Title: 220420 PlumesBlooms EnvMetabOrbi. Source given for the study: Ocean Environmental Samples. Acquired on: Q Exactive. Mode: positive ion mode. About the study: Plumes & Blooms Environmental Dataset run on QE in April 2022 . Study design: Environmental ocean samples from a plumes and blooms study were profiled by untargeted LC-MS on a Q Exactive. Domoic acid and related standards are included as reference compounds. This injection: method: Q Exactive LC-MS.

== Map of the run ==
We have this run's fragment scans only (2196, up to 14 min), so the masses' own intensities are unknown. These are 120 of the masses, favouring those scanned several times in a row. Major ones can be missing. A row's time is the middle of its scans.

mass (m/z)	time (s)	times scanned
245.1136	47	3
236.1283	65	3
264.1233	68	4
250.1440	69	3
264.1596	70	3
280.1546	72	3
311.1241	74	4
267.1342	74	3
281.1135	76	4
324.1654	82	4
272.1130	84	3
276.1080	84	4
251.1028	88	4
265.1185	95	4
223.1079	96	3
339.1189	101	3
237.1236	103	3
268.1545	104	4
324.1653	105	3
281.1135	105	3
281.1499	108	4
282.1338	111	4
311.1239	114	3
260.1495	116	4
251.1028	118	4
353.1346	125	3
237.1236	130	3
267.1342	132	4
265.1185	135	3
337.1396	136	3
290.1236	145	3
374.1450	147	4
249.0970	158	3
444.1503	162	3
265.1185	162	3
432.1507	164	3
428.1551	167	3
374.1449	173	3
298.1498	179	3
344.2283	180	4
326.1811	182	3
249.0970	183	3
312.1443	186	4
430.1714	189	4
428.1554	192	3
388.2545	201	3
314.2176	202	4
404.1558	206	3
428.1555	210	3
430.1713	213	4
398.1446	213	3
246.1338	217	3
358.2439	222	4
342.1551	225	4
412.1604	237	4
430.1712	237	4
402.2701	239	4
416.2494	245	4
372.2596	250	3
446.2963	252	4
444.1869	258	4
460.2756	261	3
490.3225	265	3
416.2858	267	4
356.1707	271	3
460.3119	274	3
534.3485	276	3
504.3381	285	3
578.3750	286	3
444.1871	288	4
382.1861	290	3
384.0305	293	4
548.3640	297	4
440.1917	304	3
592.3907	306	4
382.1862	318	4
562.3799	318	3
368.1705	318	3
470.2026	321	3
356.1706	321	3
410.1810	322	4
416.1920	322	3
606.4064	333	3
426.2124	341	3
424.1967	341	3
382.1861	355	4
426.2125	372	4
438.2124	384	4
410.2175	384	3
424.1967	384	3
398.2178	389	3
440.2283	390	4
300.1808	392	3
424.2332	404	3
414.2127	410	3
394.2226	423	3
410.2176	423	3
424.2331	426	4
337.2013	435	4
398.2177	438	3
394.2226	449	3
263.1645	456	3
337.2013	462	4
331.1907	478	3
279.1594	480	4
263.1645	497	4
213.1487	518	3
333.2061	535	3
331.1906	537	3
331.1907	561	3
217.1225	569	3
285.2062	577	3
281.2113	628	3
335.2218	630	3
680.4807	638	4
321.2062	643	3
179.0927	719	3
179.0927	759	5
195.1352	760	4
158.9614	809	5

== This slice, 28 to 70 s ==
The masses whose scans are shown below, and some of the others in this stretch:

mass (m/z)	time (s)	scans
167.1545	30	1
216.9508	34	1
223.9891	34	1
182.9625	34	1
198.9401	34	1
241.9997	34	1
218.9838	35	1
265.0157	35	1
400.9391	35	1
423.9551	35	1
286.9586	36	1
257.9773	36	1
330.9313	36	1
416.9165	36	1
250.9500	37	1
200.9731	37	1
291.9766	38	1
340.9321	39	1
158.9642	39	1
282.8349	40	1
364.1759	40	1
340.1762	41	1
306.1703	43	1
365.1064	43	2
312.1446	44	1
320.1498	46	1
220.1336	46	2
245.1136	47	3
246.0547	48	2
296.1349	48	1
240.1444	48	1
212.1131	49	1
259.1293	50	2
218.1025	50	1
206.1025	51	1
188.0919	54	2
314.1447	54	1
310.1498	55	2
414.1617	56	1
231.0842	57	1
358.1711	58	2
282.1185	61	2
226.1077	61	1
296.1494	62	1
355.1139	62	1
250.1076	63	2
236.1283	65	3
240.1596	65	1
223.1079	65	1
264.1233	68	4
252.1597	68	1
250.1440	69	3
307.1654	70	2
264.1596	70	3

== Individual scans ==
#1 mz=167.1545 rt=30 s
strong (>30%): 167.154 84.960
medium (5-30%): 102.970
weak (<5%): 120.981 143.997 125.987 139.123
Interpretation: Ion formula probably C10H19N2+. The call may need more than this one scan.

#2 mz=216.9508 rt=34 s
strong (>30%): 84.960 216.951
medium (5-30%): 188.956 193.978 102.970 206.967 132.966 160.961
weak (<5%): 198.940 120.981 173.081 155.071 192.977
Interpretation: Likely inorganic or metal-containing ion.

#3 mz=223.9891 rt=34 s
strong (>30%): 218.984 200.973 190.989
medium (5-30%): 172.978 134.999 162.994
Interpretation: Likely metal adduct ion.

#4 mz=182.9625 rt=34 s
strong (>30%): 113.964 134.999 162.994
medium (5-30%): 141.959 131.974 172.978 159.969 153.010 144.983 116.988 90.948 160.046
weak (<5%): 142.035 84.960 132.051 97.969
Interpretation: Likely inorganic or metal-containing ion. This scan alone may not settle the call.

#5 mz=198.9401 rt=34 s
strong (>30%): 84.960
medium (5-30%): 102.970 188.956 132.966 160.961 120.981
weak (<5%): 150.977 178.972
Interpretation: Likely inorganic or metal-containing ion.

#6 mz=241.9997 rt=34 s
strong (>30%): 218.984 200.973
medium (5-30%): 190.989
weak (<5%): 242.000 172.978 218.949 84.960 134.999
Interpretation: Likely inorganic or metal-containing ion.

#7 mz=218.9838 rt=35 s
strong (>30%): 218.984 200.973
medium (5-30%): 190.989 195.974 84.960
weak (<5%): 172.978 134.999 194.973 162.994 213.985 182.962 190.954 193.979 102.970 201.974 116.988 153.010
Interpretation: Likely inorganic or metal-containing ion.

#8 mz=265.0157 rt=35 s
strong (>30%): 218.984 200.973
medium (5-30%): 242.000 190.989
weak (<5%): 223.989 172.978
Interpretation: Likely metal adduct ion.

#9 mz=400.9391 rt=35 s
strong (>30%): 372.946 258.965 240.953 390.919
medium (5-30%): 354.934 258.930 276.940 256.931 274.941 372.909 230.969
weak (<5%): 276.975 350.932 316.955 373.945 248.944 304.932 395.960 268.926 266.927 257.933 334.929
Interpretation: Likely inorganic or metal-containing ion.

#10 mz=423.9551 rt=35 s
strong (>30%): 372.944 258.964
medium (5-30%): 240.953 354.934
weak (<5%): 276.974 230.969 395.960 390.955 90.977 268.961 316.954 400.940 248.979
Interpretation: Likely inorganic or metal-containing ion.

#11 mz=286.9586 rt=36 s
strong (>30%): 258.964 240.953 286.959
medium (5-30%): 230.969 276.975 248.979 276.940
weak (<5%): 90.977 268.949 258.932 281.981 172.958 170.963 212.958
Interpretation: Likely inorganic or metal-containing ion.

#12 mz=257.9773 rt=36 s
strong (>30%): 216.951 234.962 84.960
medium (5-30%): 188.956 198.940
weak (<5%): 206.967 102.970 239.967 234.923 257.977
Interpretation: Likely inorganic or metal-containing ion.

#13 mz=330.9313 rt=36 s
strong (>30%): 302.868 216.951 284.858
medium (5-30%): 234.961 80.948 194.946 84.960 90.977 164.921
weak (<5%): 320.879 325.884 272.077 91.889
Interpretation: Likely inorganic or metal-containing ion.

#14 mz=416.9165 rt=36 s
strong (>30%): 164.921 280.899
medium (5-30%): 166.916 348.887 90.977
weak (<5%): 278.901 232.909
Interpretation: Likely inorganic or metal-containing ion.

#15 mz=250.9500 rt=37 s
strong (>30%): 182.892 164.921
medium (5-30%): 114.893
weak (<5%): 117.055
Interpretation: Likely inorganic or metal-containing ion.

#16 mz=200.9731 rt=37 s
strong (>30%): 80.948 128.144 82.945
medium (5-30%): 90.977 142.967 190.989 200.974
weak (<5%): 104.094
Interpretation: Likely inorganic or metal-containing ion. This scan alone may not settle the call.

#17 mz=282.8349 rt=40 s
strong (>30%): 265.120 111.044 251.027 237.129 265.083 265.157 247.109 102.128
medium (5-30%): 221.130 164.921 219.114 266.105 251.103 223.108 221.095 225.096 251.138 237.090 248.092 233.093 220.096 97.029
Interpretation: Likely inorganic or metal-containing ion. This scan alone may not settle the call.

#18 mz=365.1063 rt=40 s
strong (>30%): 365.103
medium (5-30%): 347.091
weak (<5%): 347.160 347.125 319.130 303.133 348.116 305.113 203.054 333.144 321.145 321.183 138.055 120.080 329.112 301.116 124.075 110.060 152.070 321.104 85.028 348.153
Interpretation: Likely metal adduct ion.

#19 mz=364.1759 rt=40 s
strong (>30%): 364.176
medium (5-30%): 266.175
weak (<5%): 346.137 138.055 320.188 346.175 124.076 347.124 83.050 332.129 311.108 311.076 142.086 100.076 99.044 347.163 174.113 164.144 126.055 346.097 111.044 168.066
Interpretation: Ion formula probably C19H26NO6+.
Peak formulas, by exact mass:
  m/z 83.050 C5H7O+
  m/z 99.044 C5H7O2+
  m/z 100.076 C5H10NO+
  m/z 111.044 C6H7O2+
  m/z 124.076 C7H10NO+
  m/z 126.055 C6H8NO2+
  m/z 138.055 C7H8NO2+
  m/z 142.086 C7H12NO2+
  m/z 164.144 C11H18N+
  m/z 168.066 C8H10NO3+
  m/z 174.113 C8H16NO3+
  m/z 266.175 C15H24NO3+
  m/z 364.176 C19H26NO6+ (precursor)

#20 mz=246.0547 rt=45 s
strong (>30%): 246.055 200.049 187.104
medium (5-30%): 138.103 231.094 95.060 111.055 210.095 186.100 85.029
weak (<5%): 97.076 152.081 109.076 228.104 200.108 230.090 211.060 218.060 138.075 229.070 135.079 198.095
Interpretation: Ion formula probably C8H12N3O4S+. This scan alone may not settle the call.
Peak formulas, by exact mass:
  m/z 85.029 C4H5O2+
  m/z 95.060 C5H7N2+
  m/z 97.076 C5H9N2+
  m/z 109.076 C6H9N2+
  m/z 111.055 C5H7N2O+
  m/z 138.103 C7H12N3+
  m/z 200.049 C7H10N3O2S+
  m/z 218.060 C7H12N3O3S+
  m/z 246.055 C8H12N3O4S+ (precursor)

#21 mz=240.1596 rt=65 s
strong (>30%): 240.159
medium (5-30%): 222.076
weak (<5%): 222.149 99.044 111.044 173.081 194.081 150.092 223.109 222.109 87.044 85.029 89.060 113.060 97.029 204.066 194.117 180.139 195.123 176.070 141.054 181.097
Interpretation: Ion formula probably C13H22NO3+.
Peak formulas, by exact mass:
  m/z 85.029 C4H5O2+
  m/z 87.044 C4H7O2+
  m/z 97.029 C5H5O2+
  m/z 99.044 C5H7O2+
  m/z 111.044 C6H7O2+
  m/z 113.060 C6H9O2+
  m/z 141.054 C7H9O3+
  m/z 150.092 C9H12NO+
  m/z 180.139 C11H18NO+
  m/z 194.117 C11H16NO2+
  m/z 222.149 C13H20NO2+
  m/z 240.159 C13H22NO3+ (precursor)

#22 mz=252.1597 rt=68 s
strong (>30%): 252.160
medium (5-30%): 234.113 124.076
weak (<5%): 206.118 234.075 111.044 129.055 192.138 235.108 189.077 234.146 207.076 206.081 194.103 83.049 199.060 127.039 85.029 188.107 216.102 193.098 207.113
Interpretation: Ion formula probably C14H22NO3+.

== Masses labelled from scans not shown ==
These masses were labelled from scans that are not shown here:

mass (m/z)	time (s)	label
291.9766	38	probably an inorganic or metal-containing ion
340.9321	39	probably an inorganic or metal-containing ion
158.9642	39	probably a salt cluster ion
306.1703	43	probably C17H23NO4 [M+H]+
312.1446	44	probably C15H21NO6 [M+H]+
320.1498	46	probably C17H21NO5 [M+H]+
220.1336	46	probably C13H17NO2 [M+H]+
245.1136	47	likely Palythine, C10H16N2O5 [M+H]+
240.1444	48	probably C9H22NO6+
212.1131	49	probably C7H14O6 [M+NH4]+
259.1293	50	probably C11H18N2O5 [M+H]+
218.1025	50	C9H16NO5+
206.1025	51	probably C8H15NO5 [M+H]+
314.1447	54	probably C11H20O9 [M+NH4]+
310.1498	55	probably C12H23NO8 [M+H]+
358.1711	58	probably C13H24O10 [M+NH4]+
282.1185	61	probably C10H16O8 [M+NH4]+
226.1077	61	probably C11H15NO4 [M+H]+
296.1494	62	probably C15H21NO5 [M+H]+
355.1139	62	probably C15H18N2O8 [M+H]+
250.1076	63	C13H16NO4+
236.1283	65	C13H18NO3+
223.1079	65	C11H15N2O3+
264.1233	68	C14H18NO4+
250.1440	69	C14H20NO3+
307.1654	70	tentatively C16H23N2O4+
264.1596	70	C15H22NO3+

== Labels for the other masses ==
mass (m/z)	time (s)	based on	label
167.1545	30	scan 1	tentatively C10H19N2+
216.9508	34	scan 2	probably an inorganic or metal-containing ion
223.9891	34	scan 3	probably a metal adduct ion
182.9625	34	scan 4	probably an inorganic or metal-containing ion
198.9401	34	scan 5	probably an inorganic or metal-containing ion
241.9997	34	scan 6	probably an inorganic or metal-containing ion
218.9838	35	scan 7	probably an inorganic or metal-containing ion
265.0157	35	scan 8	probably a metal adduct ion
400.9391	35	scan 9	probably an inorganic or metal-containing ion
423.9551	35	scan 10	probably an inorganic or metal-containing ion
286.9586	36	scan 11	probably an inorganic or metal-containing ion
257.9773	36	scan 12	probably an inorganic or metal-containing ion
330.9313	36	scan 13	probably an inorganic or metal-containing ion
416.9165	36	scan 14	probably an inorganic or metal-containing ion
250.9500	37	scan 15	probably an inorganic or metal-containing ion
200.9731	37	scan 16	probably an inorganic or metal-containing ion
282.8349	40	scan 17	probably an inorganic or metal-containing ion
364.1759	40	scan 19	tentatively C19H26NO6+
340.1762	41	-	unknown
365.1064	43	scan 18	probably a metal adduct ion
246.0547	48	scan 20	tentatively C8H12N3O4S+
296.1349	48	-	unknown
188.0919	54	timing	probably [M+H-H2O]+ of the molecule that gives 206.1025 (C8H15NO5)
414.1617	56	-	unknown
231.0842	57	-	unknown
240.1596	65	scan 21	tentatively C13H22NO3+
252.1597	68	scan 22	tentatively C14H22NO3+

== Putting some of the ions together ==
- At 51 s, 2 masses probably come from one molecule, C8H15NO5: 206.1025 [M+H]+ and 188.0919 [M+H-H2O]+.